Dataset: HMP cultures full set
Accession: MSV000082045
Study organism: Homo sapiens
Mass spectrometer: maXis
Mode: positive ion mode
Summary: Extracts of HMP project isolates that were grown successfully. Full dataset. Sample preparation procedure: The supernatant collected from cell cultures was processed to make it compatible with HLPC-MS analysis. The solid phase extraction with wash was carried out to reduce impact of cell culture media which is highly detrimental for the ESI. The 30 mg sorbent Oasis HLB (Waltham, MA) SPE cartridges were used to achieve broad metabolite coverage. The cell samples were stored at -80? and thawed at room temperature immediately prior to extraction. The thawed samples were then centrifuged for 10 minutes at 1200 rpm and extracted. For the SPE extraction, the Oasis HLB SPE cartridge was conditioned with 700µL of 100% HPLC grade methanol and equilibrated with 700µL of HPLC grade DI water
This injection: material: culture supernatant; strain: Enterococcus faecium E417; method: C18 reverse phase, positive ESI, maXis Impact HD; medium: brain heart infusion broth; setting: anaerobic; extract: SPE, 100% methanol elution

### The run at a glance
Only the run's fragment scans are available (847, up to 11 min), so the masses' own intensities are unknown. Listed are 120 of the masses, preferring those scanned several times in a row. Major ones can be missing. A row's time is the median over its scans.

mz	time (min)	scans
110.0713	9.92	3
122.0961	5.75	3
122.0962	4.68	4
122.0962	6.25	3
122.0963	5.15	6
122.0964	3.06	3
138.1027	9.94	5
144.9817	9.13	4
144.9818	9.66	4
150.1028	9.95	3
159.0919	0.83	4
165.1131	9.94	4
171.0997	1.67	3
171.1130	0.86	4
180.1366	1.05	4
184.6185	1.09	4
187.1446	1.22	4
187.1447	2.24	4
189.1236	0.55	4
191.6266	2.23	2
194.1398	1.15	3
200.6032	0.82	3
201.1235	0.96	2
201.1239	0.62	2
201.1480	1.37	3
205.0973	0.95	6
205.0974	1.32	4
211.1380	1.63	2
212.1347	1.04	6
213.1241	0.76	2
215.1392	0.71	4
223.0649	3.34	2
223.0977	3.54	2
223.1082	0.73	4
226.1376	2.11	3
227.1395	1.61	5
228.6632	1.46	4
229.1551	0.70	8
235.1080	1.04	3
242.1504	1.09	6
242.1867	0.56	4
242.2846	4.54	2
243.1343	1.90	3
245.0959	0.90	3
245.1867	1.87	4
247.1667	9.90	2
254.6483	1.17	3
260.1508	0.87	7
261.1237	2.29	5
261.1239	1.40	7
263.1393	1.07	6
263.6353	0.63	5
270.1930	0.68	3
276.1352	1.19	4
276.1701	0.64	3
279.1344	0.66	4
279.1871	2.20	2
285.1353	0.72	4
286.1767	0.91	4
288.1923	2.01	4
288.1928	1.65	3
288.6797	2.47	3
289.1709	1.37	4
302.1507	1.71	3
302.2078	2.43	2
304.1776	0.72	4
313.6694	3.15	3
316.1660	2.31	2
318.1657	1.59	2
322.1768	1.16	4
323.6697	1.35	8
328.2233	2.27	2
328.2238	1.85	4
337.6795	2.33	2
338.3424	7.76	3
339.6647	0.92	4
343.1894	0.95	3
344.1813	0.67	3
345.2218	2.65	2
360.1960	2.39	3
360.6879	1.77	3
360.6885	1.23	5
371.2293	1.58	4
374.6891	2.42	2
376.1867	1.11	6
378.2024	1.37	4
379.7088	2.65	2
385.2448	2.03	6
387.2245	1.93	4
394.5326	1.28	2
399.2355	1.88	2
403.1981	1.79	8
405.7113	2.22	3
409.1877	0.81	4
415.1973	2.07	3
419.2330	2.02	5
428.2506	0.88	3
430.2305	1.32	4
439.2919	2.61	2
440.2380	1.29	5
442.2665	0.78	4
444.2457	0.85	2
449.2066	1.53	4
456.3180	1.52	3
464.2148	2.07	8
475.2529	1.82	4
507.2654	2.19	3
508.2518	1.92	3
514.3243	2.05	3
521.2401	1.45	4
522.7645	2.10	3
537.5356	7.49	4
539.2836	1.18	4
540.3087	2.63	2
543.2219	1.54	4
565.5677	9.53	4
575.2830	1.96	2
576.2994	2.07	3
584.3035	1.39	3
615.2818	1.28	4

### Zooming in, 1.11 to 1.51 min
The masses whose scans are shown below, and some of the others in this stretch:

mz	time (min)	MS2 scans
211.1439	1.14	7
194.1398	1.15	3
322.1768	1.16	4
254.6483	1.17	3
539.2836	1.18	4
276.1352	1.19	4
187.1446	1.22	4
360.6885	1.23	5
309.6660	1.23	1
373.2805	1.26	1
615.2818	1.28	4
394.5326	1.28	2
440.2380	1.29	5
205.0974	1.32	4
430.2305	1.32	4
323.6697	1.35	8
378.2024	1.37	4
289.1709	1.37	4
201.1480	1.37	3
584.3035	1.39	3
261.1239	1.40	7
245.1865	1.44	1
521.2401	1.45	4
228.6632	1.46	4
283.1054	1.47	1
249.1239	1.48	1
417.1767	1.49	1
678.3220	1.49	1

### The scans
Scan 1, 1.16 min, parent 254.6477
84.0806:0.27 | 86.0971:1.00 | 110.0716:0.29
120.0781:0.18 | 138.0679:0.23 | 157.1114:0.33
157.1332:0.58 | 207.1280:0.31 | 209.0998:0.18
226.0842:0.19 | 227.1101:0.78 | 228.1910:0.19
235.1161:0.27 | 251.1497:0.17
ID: No formula scored well. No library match.

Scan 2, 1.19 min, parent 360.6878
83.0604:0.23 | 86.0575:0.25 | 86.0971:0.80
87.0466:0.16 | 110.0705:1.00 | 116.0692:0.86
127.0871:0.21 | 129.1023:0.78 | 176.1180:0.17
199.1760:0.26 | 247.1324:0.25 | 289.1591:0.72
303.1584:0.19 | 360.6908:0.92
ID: By mass alone: 127.0871 C6H11N2O+, 116.0692 C5H10NO2+, 86.0971 C5H12N+, 83.0604 C4H7N2+. No formula scored well. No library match.

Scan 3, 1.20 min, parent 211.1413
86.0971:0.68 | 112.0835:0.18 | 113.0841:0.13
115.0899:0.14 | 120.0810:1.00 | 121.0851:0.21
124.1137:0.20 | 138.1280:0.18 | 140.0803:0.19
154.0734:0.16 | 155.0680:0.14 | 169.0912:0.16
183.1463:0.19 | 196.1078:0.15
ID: Neutral losses: CO to 183.1463. By mass alone: 86.0971 C5H12N+. No formula scored well. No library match.

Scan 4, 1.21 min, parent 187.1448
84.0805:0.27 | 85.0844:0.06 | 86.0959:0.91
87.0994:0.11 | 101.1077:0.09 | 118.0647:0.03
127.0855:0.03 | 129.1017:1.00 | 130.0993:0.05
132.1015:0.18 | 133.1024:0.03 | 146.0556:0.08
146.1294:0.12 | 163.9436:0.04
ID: Likely formula C9H18N2O2 ([M+H]+, ion C9H19N2O2+).
Peak assignments:
- 84.0805 C5H10N+
- 86.0959 C5H12N+
- 101.1077 C5H13N2+ (C4H6O2 lost)
- 129.1017 C6H13N2O+ (C3H6O lost)
- 132.1015 C6H14NO2+ (C3H5N lost)

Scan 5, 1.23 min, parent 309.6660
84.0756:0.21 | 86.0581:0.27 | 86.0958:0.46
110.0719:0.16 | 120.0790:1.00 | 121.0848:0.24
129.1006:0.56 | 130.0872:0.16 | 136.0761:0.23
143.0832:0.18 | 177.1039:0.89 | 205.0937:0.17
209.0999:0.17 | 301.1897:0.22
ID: By mass alone: 86.0958 C5H12N+. No formula scored well. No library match.

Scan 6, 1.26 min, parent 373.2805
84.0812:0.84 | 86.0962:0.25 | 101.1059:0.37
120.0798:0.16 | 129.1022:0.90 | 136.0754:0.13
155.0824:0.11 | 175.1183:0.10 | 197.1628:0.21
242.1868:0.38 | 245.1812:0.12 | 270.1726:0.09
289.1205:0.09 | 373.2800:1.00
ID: Comes out with scan 4, and the two masses fit one molecule, C9H18N2O2, as [M+H]+ there and [2M+H]+ here. That would make the ion C18H37N4O4+.
Candidates for C18H36N4O4 [M+H]+, with the chance of each:
- Lys-Leu-Leu, CC(C)CC(NC(=O)C(CC(C)C)NC(=O)C(N)CCCCN)C(=O)O: 20%
- Lys-Ile-Leu, CCC(C)C(NC(=O)C(N)CCCCN)C(=O)NC(CC(C)C)C(=O)O: 15%
- CCCCC(NC(=O)C(CC(C)C)NC(=O)C(N)CCCCN)C(=O)O: 7%
- Lys-Ile-Ile, CCC(C)C(NC(=O)C(NC(=O)C(N)CCCCN)C(C)CC)C(=O)O: 7%
- Lys-Leu-Ile, CCC(C)C(NC(=O)C(CC(C)C)NC(=O)C(N)CCCCN)C(=O)O: 4%
- not listed: 47%
Peak assignments:
- 84.0812 C5H10N+
- 86.0962 C5H12N+
- 101.1059 C5H13N2+
- 129.1022 C6H13N2O+
- 136.0754 C8H10NO+
- 175.1183 C6H15N4O2+
- 197.1628 C11H21N2O+
- 373.2800 C18H37N4O4+ precursor

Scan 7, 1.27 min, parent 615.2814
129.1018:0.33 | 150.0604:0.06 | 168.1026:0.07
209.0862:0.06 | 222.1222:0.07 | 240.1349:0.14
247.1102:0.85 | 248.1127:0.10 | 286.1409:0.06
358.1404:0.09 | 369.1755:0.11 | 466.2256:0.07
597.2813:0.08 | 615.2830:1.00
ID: Likely formula C26H42N6O9S ([M+H]+, ion C26H43N6O9S+).
Peak assignments:
- 129.1018 C6H13N2O+
- 168.1026 C9H14NO2+
- 222.1222 C11H16N3O2+
- 369.1755 C16H25N4O6+
- 615.2830 C26H43N6O9S+ precursor

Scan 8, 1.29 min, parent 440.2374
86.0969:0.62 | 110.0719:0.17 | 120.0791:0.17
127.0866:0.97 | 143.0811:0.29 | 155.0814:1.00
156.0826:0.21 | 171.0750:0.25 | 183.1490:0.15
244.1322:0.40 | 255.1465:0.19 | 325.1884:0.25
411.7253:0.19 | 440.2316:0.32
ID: Tentative composition C25H34N3O2S+. A better scan would help confirm this.
Peak assignments:
- 86.0969 C5H12N+
- 110.0719 C5H8N3+
- 127.0866 C6H11N2O+
- 143.0811 C6H11N2O2+
- 155.0814 C7H11N2O2+
- 183.1490 C10H19N2O+
- 244.1322 C15H18NO2+
- 255.1465 C16H19N2O+
- 325.1884 C20H25N2O2+
- 440.2316 C25H34N3O2S+ precursor

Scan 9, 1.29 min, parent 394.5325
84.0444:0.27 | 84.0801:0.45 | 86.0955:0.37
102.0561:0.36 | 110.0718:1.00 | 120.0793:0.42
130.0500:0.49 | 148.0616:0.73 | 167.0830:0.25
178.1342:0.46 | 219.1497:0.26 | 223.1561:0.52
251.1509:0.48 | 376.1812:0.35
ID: By mass alone: 130.0500 C5H8NO3+, 86.0955 C5H12N+, 84.0801 C5H10N+, 84.0444 C4H6NO+. No formula scored well. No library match.

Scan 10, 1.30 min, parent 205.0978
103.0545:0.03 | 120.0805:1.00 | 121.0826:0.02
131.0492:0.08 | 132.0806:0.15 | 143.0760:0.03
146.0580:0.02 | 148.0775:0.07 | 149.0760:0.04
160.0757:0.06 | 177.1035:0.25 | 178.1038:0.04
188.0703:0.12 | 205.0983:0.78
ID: Tentatively O=C1CNC(=O)C(Cc2ccccc2)N1 or a related isomer (C11H12N2O2, [M+H]+). Likely class: Carboxylic acids and derivatives.
Peak assignments:
- 131.0492 C9H7O+ (C2H6N2O lost)
- 132.0806 C9H10N+ (C2H3NO2 lost)
- 160.0757 C10H10NO+ (CH3NO lost)
- 188.0703 C11H10NO2+ (NH3 lost)
- 205.0983 C11H13N2O2+ precursor

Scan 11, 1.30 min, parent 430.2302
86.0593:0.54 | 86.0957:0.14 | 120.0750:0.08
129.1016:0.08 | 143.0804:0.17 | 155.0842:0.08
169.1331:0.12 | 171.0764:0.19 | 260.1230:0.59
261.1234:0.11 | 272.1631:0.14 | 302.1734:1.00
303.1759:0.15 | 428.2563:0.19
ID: Likely formula C18H31N5O7 ([M+H]+, ion C18H32N5O7+). Likely class: Carboxylic acids and derivatives. A better scan would help confirm this.
Candidates for C18H31N5O7 [M+H]+, with the chance of each:
- CC(C)CC(NC(=O)CN)C(=O)N1CC(O)CC1C(=O)NCC(=O)NC(C)C(=O)O (in silico): 8%
- CCC(C)C(NC(=O)CN)C(=O)N1CC(O)CC1C(=O)NCC(=O)NC(C)C(=O)O (in silico): 3%
- not listed: 89%
Peak assignments:
- 86.0593 C4H8NO+
- 86.0957 C5H12N+
- 129.1016 C6H13N2O+
- 143.0804 C6H11N2O2+
- 155.0842 C12H11+
- 169.1331 C9H17N2O+
- 171.0764 C7H11N2O3+
- 260.1230 C10H18N3O5+

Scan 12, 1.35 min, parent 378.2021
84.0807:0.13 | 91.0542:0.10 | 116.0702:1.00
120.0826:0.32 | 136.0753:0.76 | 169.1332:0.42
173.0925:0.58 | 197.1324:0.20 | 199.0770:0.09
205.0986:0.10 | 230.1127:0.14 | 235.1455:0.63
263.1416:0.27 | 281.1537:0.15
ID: Tentatively Tyr-Val-Pro, CC(C)C(NC(=O)C(N)Cc1ccc(O)cc1)C(=O)N1CCCC1C(=O)O or a related isomer (C19H27N3O5, [M+H]+). Likely class: Carboxylic acids and derivatives.
Peak assignments:
- 84.0807 C5H10N+
- 91.0542 C7H7+
- 116.0702 C5H10NO2+
- 136.0753 C8H10NO+
- 169.1332 C9H17N2O+
- 173.0925 C7H13N2O3+
- 197.1324 C15H17+
- 230.1127 C9H16N3O4+
- 263.1416 C17H17N3+•

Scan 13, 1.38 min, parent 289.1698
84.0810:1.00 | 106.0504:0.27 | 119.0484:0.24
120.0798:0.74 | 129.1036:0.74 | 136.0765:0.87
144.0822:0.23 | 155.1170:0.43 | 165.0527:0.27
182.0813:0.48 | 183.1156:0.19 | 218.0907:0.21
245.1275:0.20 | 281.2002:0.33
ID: By mass alone: 84.0810 C5H10N+. No formula scored well. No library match.

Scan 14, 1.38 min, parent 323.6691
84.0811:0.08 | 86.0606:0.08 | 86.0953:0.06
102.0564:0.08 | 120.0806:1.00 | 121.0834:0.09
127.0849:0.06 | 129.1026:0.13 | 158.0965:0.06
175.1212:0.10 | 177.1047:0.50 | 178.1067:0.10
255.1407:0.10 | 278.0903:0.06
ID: By mass alone: 86.0953 C5H12N+, 86.0606 C4H8NO+, 84.0811 C5H10N+. No formula scored well. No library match.

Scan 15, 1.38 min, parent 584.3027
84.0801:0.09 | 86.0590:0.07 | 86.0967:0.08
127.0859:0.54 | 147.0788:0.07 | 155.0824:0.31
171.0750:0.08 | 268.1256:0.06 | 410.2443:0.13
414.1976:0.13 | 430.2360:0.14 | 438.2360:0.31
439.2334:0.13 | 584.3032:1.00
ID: Likely formula C25H41N7O9 ([M+H]+, ion C25H42N7O9+). A better scan would help confirm this.
Peak assignments:
- 84.0801 C5H10N+
- 86.0590 C4H8NO+
- 86.0967 C5H12N+
- 127.0859 C6H11N2O+
- 171.0750 C7H11N2O3+
- 414.1976 C17H28N5O7+
- 584.3032 C25H42N7O9+ precursor

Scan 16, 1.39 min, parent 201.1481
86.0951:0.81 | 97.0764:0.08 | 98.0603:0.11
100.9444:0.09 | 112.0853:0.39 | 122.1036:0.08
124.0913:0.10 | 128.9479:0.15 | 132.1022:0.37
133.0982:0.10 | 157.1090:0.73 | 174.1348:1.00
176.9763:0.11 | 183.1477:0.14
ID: By mass alone: 132.1022 C6H14NO2+. No formula scored well. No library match.

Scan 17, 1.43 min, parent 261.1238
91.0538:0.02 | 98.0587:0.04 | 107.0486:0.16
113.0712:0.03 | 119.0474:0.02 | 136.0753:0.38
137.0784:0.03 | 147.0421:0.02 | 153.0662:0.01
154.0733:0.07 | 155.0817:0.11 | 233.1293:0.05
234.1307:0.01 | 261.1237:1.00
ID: Formula C14H16N2O3, ion [M+H]+. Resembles cyclo(tyrosyl-prolyl) (O=C1C(Cc2ccc(O)cc2)N=C(O)C2CCCN12) but not peak for peak; possibly an isomer. Compound class: Organic acids and derivatives / Carboxylic acids and derivatives.
Peak assignments:
- 91.0538 C7H7+
- 98.0587 C5H8NO+
- 107.0486 C7H7O+
- 113.0712 C5H9N2O+
- 136.0753 C8H10NO+
- 153.0662 C7H9N2O2+
- 154.0733 C7H10N2O2+•
- 155.0817 C7H11N2O2+
- 233.1293 C13H17N2O2+ (CO lost)
- 261.1237 C14H17N2O3+ precursor

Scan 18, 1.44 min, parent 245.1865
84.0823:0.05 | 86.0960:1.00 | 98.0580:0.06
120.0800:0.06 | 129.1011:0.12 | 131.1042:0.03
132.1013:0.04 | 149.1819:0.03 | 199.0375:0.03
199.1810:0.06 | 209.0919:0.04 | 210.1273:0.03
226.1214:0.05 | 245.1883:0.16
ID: Tentatively Leucylleucine, CC(C)CC(N)C(=O)NC(CC(C)C)C(=O)O or a related isomer (C12H24N2O3, [M+H]+). Likely class: Carboxylic acids and derivatives. A better scan would help confirm this.
Candidates for C12H24N2O3 [M+H]+, with the chance of each:
- Leucylleucine, CC(C)CC(N)C(=O)NC(CC(C)C)C(=O)O: 13%
- H-Leu-Ile-OH, CCC(C)C(NC(=O)C(N)CC(C)C)C(=O)O: 6%
- H-Ile-Leu-OH, CCC(C)C(N)C(=O)NC(CC(C)C)C(=O)O: 3%
- not listed: 78%
Peak assignments:
- 86.0960 C5H12N+
- 129.1011 C6H13N2O+
- 132.1013 C6H14NO2+
- 199.1810 C11H23N2O+ (CH2O2 lost)

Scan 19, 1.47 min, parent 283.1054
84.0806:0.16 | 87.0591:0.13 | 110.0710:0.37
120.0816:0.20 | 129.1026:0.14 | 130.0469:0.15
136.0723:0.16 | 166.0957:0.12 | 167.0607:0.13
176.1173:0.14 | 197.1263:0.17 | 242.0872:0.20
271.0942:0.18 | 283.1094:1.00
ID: Elutes with scan 17, and the two masses fit one molecule, C14H16N2O3, as [M+H]+ there and [M+Na]+ here. From this scan alone: By mass alone: 129.1026 C6H13N2O+, 84.0806 C5H10N+. No formula scored well. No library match.

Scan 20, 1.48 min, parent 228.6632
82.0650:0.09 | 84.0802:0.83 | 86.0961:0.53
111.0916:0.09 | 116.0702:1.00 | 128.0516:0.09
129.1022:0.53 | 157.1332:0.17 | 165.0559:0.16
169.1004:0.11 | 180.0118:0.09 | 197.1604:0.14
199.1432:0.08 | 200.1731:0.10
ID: No formula scored well. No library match.

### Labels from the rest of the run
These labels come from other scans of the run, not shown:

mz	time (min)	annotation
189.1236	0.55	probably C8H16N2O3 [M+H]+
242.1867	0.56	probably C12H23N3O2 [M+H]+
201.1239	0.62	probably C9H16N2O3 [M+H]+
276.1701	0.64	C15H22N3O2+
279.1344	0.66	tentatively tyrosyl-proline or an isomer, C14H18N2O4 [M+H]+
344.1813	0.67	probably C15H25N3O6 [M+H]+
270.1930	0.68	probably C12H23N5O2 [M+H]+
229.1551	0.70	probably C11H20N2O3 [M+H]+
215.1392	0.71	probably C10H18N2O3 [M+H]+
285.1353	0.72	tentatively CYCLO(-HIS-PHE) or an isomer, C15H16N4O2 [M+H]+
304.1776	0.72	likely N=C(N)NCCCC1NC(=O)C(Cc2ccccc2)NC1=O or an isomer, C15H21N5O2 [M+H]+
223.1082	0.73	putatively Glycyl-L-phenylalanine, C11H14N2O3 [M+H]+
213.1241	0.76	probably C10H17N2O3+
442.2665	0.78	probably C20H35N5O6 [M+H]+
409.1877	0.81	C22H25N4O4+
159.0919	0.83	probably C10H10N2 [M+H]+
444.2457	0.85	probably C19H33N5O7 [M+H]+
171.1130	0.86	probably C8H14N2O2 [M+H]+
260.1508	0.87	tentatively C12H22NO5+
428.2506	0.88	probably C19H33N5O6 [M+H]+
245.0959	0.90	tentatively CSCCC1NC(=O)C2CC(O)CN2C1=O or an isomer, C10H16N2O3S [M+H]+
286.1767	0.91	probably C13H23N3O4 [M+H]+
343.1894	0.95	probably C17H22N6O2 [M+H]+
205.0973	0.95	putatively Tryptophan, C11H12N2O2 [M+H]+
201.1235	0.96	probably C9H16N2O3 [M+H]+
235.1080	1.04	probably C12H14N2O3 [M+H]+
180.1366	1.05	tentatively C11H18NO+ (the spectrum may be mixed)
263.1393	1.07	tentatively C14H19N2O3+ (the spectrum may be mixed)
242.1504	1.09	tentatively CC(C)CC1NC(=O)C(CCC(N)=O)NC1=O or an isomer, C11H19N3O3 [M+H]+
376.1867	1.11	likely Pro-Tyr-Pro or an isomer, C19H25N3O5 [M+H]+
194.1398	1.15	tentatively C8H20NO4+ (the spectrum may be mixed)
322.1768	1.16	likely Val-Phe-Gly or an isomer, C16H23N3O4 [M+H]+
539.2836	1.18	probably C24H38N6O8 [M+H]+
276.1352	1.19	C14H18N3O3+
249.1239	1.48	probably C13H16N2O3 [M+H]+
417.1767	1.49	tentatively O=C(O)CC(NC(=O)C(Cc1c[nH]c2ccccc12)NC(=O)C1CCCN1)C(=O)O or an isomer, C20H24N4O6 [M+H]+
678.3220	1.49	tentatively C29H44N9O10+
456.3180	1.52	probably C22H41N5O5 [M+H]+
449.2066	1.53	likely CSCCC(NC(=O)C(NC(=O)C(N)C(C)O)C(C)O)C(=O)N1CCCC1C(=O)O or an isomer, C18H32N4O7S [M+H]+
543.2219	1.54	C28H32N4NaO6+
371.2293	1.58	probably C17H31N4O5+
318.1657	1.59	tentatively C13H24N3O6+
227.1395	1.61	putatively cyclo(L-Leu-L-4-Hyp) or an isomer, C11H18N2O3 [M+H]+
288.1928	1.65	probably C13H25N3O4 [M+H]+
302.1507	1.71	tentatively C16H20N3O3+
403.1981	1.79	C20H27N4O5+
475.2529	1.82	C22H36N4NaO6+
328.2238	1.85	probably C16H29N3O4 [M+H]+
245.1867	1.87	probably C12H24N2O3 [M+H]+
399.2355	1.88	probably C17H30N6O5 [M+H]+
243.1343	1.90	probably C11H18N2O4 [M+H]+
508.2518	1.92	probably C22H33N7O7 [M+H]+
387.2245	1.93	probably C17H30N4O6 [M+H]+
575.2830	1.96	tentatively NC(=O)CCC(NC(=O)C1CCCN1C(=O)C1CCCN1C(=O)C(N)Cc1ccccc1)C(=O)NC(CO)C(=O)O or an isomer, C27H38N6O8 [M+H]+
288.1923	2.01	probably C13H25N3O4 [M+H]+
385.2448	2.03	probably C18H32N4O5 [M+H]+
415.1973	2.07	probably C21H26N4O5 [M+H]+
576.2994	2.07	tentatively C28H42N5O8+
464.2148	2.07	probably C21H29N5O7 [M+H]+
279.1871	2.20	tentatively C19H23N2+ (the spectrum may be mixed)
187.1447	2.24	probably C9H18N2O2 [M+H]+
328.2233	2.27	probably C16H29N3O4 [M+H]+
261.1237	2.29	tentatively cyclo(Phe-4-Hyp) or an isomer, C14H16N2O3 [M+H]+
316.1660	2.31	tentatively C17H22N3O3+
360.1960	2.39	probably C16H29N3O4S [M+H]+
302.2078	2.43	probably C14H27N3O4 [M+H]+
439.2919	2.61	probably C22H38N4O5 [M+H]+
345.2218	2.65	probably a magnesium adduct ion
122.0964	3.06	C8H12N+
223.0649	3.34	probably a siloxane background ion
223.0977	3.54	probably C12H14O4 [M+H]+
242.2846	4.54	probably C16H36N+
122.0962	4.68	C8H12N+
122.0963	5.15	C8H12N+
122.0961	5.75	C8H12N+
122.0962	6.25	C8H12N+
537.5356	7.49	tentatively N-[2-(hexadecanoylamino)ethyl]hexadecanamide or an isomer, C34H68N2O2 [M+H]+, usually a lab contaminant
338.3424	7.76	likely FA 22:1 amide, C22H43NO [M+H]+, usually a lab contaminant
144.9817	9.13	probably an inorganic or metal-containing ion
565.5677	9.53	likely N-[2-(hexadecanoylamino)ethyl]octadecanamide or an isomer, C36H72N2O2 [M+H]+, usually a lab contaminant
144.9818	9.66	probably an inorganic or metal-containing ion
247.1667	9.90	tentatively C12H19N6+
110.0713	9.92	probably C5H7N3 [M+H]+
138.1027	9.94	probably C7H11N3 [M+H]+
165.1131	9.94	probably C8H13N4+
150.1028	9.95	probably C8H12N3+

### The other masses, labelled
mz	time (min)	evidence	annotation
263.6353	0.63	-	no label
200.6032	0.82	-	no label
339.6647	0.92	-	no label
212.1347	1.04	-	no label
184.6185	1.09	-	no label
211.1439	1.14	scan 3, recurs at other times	no label (perhaps background, or a peak's tail)
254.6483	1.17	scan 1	no label
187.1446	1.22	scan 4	probably C9H18N2O2 [M+H]+
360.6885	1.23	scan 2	no label
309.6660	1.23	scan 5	no label
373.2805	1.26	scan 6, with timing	probably [2M+H]+ of the molecule that gives 187.1446 (C9H18N2O2)
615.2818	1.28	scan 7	probably C26H42N6O9S [M+H]+
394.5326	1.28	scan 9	no label
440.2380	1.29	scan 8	tentatively C25H34N3O2S+
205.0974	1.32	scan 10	tentatively O=C1CNC(=O)C(Cc2ccccc2)N1 or an isomer, C11H12N2O2 [M+H]+
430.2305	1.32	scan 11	probably C18H31N5O7 [M+H]+
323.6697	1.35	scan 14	no label
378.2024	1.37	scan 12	tentatively Tyr-Val-Pro or an isomer, C19H27N3O5 [M+H]+
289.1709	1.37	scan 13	no label
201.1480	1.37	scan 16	no label
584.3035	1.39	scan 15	probably C25H41N7O9 [M+H]+
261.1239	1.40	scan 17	tentatively cyclo(tyrosyl-prolyl) or an isomer, C14H16N2O3 [M+H]+
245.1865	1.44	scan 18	tentatively Leucylleucine or an isomer, C12H24N2O3 [M+H]+
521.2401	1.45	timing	probably [2M+H]+ of the molecule that gives 261.1239 (tentatively cyclo(tyrosyl-prolyl) or an isomer)
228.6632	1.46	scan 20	no label
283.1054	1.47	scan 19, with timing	probably [M+Na]+ of the molecule that gives 261.1239 (tentatively cyclo(tyrosyl-prolyl) or an isomer)
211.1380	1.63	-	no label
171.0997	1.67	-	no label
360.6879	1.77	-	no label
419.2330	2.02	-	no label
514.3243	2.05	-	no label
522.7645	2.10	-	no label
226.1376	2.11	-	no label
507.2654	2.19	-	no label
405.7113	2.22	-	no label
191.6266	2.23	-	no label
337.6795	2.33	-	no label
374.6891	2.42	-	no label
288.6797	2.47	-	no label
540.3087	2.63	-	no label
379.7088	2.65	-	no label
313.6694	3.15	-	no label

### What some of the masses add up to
- At 1.22 min, 2 masses probably come from one molecule, C9H18N2O2: 187.1446 [M+H]+ and 373.2805 [2M+H]+.
- At 1.40 min, 3 masses probably come from one molecule, tentatively cyclo(tyrosyl-prolyl) or an isomer (C14H16N2O3): 261.1239 [M+H]+, 283.1054 [M+Na]+ and 521.2401 [2M+H]+.